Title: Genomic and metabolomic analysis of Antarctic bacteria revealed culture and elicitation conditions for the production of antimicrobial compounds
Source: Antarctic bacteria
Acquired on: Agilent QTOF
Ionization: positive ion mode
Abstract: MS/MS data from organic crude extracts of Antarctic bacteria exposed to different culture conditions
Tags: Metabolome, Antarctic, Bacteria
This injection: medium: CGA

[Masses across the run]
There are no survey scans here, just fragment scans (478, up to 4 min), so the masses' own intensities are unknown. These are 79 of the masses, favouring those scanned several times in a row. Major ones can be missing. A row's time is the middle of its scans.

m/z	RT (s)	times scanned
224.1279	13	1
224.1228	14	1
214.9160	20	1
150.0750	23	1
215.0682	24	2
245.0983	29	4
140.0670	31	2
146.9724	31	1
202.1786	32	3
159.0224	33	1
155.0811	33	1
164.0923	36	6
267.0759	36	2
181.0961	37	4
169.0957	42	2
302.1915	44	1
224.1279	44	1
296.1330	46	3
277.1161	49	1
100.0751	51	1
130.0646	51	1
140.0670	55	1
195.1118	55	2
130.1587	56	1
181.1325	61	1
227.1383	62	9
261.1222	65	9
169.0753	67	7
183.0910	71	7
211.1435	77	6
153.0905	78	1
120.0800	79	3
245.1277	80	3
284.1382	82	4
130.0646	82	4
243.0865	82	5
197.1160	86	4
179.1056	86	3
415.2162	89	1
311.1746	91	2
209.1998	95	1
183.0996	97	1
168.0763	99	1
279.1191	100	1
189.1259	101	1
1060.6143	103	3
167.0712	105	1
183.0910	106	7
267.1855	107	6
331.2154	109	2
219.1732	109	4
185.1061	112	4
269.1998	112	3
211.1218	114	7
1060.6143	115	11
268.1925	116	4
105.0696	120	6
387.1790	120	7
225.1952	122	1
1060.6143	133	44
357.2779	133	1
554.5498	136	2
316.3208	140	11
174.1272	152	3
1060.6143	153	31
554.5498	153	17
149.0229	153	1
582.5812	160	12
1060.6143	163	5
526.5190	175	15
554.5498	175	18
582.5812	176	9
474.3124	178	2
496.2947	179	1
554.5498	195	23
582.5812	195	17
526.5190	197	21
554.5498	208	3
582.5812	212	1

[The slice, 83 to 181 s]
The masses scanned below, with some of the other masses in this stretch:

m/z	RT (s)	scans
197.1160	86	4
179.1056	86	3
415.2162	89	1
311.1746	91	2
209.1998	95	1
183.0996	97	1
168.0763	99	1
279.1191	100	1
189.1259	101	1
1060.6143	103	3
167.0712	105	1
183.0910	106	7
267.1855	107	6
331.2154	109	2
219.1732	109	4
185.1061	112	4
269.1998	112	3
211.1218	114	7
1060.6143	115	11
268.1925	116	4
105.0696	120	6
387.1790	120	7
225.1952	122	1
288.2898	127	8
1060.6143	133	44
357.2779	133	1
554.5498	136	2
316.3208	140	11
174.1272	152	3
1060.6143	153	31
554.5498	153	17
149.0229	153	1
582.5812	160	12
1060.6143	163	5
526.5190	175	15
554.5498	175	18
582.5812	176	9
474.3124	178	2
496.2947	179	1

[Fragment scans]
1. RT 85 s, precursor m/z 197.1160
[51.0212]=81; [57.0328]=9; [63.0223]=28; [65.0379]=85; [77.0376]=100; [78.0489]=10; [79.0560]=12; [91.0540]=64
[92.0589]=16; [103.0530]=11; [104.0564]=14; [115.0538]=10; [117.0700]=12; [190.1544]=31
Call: C11H17O3+; most likely C11H16O3 as [M+H]+. No structure assigned.
Peak formulas, by exact mass:
  51.0212: C4H3+
  57.0328: C3H5O+
  63.0223: C5H3+
  65.0379: C5H5+
  77.0376: C6H5+
  91.0540: C7H7+
  103.0530: C8H7+
  115.0538: C9H7+
  117.0700: C9H9+

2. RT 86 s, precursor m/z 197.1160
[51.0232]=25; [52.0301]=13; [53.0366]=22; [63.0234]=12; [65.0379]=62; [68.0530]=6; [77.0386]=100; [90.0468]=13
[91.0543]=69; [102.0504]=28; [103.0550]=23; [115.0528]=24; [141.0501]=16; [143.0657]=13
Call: C11H17O3+; most likely C11H16O3 as [M+H]+. No structure assigned.
Peak formulas, by exact mass:
  51.0232: C4H3+
  63.0234: C5H3+
  65.0379: C5H5+
  77.0386: C6H5+
  91.0543: C7H7+
  103.0550: C8H7+
  115.0528: C9H7+

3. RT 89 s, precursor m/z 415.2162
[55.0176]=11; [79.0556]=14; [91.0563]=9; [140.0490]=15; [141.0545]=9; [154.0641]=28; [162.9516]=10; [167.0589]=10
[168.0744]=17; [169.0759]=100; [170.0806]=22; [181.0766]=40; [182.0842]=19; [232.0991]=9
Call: By mass alone: 55.0176 C3H3O+.

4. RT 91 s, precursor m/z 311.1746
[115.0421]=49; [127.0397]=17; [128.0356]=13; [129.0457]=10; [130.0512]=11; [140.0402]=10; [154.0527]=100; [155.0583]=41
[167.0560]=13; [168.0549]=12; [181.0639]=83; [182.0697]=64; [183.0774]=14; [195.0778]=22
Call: C19H23N2O2+; most likely C19H22N2O2 as [M+H]+. No structure assigned.
Peak formulas, by exact mass:
  129.0457: C8H5N2+
  181.0639: C13H9O+
  195.0778: C14H11O+

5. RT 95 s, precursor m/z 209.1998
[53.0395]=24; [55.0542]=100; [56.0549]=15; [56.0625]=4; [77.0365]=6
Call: C13H25N2+; most likely C13H24N2 as [M+H]+. No structure assigned.
Ranked candidates for C13H24N2 [M+H]+:
  N,N'-dicyclohexylmethanimidamide, C(=NC1CCCCC1)NC1CCCCC1 0.15
  other 0.85
Peak formulas, by exact mass:
  53.0395: C4H5+
  55.0542: C4H7+

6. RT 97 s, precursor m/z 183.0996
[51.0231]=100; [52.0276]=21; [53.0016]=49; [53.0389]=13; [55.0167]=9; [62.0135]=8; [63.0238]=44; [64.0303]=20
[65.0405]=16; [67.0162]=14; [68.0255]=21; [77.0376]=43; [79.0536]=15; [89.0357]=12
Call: Tentative composition C10H15O3+.
Peak formulas, by exact mass:
  51.0231: C4H3+
  53.0016: C3HO+
  53.0389: C4H5+
  55.0167: C3H3O+
  63.0238: C5H3+
  67.0162: C4H3O+
  77.0376: C6H5+
  79.0536: C6H7+

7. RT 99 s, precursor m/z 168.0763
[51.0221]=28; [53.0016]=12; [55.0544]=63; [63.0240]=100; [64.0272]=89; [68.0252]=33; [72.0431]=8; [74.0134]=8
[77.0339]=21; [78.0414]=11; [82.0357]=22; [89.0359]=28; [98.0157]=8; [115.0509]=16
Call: Tentative composition C7H10N3O2+. This scan alone may not settle the call.
Ranked candidates for C7H9N3O2 [M+H]+:
  (4-methyl-3-nitrophenyl)hydrazine, Cc1ccc(NN)cc1[N+](=O)[O-] 0.04
  N-amino-N-benzylnitramide, NN(Cc1ccccc1)[N+](=O)[O-] 0.03
  prop-2-ynyl 2-azidobutanoate, C#CCOC(=O)C(CC)N=[N+]=[N-] 0.03
  other 0.90
Peak formulas, by exact mass:
  51.0221: C4H3+
  53.0016: C3HO+
  55.0544: C4H7+
  63.0240: C5H3+
  72.0431: C3H6NO+ loss of C4H4N2O
  89.0359: C2H5N2O2+ loss of C5H5N
  115.0509: C4H7N2O2+ loss of C3H3N

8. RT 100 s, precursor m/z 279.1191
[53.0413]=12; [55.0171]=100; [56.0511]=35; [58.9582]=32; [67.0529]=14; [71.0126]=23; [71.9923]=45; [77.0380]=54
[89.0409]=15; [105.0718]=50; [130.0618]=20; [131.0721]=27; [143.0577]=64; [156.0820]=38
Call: By mass alone: 71.0126 C3H3O2+, 55.0171 C3H3O+.

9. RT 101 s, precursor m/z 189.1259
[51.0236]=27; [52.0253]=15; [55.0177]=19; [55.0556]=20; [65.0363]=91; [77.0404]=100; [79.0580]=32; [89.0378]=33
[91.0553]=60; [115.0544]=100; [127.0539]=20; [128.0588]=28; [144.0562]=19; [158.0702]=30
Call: By mass alone: 115.0544 C9H7+, 55.0556 C4H7+, 55.0177 C3H3O+, 51.0236 C4H3+.

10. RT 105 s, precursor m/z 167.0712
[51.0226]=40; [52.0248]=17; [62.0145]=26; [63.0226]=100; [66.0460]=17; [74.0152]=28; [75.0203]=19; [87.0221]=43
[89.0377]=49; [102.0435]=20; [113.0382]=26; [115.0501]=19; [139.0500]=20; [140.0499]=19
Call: Candidate ion formulas, none certain: C9H11O3+, score 0.27.

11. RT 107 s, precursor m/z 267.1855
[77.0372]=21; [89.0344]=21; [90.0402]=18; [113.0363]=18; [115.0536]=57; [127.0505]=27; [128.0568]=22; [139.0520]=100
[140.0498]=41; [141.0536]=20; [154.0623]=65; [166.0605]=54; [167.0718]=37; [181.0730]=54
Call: Probably not a sample metabolite as such: calcium adduct ion, CaC14H29NO+.

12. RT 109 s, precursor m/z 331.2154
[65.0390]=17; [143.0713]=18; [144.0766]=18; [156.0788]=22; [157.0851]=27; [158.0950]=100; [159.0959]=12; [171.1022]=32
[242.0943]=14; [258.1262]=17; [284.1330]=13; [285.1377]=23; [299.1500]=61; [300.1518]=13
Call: [M]+ of C23H27N2; best candidate, uncertain: CN1C(=CC2=[N+](C)c3ccccc3C2(C)C)C(C)(C)c2ccccc21.
Ranked candidates for C23H27N2 [M]+:
  CN1C(=CC2=[N+](C)c3ccccc3C2(C)C)C(C)(C)c2ccccc21 0.57
  other 0.43
Peak formulas, by exact mass:
  65.0390: C5H5+
  156.0788: C11H10N+
  158.0950: C11H12N+
  258.1262: C19H16N+ loss of C4H11N

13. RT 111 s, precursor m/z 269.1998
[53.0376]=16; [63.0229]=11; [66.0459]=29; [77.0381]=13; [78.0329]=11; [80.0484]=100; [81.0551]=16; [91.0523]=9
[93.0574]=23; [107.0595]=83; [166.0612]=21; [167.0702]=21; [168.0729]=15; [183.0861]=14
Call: Likely 6PPD, CC(C)CC(C)Nc1ccc(Nc2ccccc2)cc1 (C18H24N2, [M+H]+).
Ranked candidates for C18H24N2 [M+H]+:
  6PPD, CC(C)CC(C)Nc1ccc(Nc2ccccc2)cc1 0.86
  4-N-hexan-2-yl-1-N-phenylbenzene-1,4-diamine, CCCCC(C)Nc1ccc(Nc2ccccc2)cc1 0.04
  other 0.10
Peak formulas, by exact mass:
  53.0376: C4H5+
  63.0229: C5H3+
  77.0381: C6H5+ phenyl
  78.0329: C5H4N+
  80.0484: C5H6N+
  91.0523: C7H7+
  107.0595: C6H7N2+

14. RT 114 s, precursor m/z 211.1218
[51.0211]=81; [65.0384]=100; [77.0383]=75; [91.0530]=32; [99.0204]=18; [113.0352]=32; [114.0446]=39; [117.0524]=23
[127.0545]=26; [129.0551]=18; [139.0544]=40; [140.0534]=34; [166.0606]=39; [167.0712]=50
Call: C14H15N2+; most likely C14H14N2 as [M+H]+. No structure assigned.
Ranked candidates for C14H14N2 [M+H]+:
  N,N-diphenylaziridin-1-amine, c1ccc(N(c2ccccc2)N2CC2)cc1 0.07
  2-ethenyl-1,1-diphenylhydrazine, C=CNN(c1ccccc1)c1ccccc1 0.05
  other 0.88
Peak formulas, by exact mass:
  51.0211: C4H3+
  65.0384: C5H5+
  77.0383: C6H5+
  91.0530: C7H7+
  127.0545: C10H7+ loss of C4H8N2
  139.0544: C11H7+ loss of C3H8N2

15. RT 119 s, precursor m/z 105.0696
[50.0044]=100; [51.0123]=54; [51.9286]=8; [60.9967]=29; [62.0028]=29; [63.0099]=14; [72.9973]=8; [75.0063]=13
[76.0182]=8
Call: Tentative composition C8H9+. This scan alone may not settle the call. Much of the strong signal is not assigned to this ion.

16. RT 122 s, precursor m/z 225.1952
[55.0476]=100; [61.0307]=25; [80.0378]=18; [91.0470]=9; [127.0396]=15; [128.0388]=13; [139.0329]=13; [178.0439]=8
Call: Ion formula C13H25N2O+; adduct and structure open. This scan alone may not settle the call. Much of the strong signal is not assigned to this ion.

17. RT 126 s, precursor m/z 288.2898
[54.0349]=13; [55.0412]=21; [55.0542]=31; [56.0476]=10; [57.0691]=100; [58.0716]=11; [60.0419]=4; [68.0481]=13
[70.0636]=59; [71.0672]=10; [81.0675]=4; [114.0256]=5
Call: Tentative composition C17H38NO2+.
Ranked candidates for C17H34O2 [M+NH4]+:
  Isopropyl myristate, CCCCCCCCCCCCCC(=O)OC(C)C 0.14
  Ethyl pentadecanoate, CCCCCCCCCCCCCCC(=O)OCC 0.05
  Nonyl octanoate, CCCCCCCCCOC(=O)CCCCCCC 0.04
  other 0.77
Peak formulas, by exact mass:
  54.0349: C3H4N+
  55.0542: C4H7+
  56.0476: C3H6N+
  57.0691: C4H9+
  68.0481: C4H6N+
  70.0636: C4H8N+

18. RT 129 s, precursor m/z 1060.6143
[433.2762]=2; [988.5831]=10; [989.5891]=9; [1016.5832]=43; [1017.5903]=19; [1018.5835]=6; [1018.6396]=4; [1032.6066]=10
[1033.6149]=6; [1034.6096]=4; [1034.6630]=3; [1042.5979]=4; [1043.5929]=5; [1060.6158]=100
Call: Mass differences fit NH3 to 1043.5929, H2O to 1042.5979.

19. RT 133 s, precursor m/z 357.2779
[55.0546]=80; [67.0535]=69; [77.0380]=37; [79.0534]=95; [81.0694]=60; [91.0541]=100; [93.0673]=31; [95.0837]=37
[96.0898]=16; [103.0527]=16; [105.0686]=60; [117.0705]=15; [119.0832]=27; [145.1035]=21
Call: Tentative composition C24H37O2+.
Peak formulas, by exact mass:
  55.0546: C4H7+
  67.0535: C5H7+
  77.0380: C6H5+
  79.0534: C6H7+
  81.0694: C6H9+
  91.0541: C7H7+
  95.0837: C7H11+
  103.0527: C8H7+
  105.0686: C8H9+
  117.0705: C9H9+

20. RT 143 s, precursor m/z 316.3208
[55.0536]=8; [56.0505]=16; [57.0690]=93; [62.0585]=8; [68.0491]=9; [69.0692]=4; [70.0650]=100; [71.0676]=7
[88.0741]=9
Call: [M+H]+ of C19H41NO2; a weak lead is 2-[2-hydroxyethyl(pentadecyl)amino]ethanol, CCCCCCCCCCCCCCCN(CCO)CCO or something close to it. Class: Organonitrogen compounds.
Peak formulas, by exact mass:
  55.0536: C4H7+
  56.0505: C3H6N+
  57.0690: C4H9+
  62.0585: C2H8NO+
  68.0491: C4H6N+
  70.0650: C4H8N+
  88.0741: C4H10NO+

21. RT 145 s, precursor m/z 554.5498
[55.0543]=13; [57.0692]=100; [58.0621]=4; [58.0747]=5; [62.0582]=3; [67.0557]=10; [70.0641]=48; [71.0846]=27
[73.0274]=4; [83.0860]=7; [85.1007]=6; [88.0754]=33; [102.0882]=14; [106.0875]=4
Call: Tentative composition C35H72NO3+.
Peak formulas, by exact mass:
  55.0543: C4H7+
  57.0692: C4H9+
  71.0846: C5H11+
  73.0274: C3H5O2+
  83.0860: C6H11+
  85.1007: C6H13+

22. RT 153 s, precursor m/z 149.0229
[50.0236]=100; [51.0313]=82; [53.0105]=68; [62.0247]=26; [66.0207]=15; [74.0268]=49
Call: Tentative composition C8H5O3+. Much of the strong signal is not assigned to this ion.

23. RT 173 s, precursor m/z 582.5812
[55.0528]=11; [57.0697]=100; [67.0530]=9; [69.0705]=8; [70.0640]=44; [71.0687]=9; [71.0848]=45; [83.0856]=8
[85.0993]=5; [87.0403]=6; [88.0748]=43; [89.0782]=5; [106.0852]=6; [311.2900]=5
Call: Candidate ion formulas, none certain: C37H76NO3+, score 0.80. The first would be C37H75NO3 as [M+H]+. Under C37H76NO3+: assigned ions: 106.0852 C4H12NO2+, 88.0748 C4H10NO+, 85.0993 C6H13+, 83.0856 C6H11+, 71.0848 C5H11+, 70.0640 C4H8N+, 69.0705 C5H9+, 67.0530 C5H7+, 57.0697 C4H9+, 55.0528 C4H7+.

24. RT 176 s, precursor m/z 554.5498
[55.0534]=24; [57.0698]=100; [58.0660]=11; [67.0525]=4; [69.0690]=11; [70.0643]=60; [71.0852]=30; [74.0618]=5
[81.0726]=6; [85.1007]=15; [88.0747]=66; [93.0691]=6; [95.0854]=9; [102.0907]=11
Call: Tentative composition C35H72NO3+.
Peak formulas, by exact mass:
  55.0534: C4H7+
  57.0698: C4H9+
  67.0525: C5H7+
  69.0690: C5H9+
  71.0852: C5H11+
  85.1007: C6H13+
  93.0691: C7H9+
  95.0854: C7H11+

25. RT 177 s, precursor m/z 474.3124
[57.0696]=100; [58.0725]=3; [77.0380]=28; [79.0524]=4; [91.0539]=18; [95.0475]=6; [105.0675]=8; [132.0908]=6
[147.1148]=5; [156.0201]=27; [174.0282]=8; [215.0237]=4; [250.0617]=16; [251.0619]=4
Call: Tentative composition C28H45NO3P+. Class: Benzene and substituted derivatives.
Ranked candidates for C28H44NO3P [M+H]+:
  CC(C)(C)c1ccc(OP(N)(=O)Oc2ccc(C(C)(C)C)cc2C(C)(C)C)c(C(C)(C)C)c1 (in silico) 0.15
  other 0.85
Peak formulas, by exact mass:
  57.0696: C4H9+
  77.0380: C6H5+
  91.0539: C7H7+
  147.1148: C11H15+

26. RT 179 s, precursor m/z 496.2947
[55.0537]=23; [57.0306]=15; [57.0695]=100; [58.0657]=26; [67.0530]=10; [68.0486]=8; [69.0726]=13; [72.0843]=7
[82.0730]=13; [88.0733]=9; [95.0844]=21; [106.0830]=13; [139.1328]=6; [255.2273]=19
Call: Tentative composition C28H44NNaO3P+. This ion alone may not settle the call.
Peak formulas, by exact mass:
  55.0537: C4H7+
  57.0695: C4H9+
  58.0657: C3H8N+
  68.0486: C4H6N+

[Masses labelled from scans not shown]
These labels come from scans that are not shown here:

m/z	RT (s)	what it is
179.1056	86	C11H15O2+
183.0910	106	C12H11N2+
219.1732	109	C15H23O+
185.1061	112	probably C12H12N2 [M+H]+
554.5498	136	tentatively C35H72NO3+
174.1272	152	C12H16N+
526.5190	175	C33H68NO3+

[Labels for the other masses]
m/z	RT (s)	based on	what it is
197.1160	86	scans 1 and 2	probably C11H16O3 [M+H]+
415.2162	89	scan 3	unknown
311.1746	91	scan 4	probably C19H22N2O2 [M+H]+
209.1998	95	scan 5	probably C13H24N2 [M+H]+
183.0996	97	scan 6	tentatively C10H15O3+
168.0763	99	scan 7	tentatively C7H10N3O2+
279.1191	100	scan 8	unknown
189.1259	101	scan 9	unknown
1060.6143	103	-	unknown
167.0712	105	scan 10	unknown
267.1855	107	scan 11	probably a calcium adduct ion
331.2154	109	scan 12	tentatively CN1C(=CC2=[N+](C)c3ccccc3C2(C)C)C(C)(C)c2ccccc21, C23H27N2 [M]+, usually a lab contaminant
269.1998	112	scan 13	likely 6PPD, C18H24N2 [M+H]+, usually a lab contaminant
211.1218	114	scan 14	probably C14H14N2 [M+H]+
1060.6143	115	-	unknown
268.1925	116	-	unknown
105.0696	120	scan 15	tentatively C8H9+ (the spectrum may be mixed)
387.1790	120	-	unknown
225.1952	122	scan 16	probably C13H25N2O+ (the spectrum may be mixed)
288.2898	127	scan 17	tentatively C17H38NO2+
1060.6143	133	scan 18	unknown
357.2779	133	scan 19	tentatively C24H37O2+
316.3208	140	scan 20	tentatively 2-[2-hydroxyethyl(pentadecyl)amino]ethanol or an isomer, C19H41NO2 [M+H]+, usually a lab contaminant
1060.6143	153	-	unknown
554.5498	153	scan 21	tentatively C35H72NO3+
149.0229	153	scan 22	tentatively C8H5O3+ (the spectrum may be mixed)
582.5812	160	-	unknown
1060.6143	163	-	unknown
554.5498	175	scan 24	tentatively C35H72NO3+
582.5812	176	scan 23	unknown
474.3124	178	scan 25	tentatively C28H45NO3P+
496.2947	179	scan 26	tentatively C28H44NNaO3P+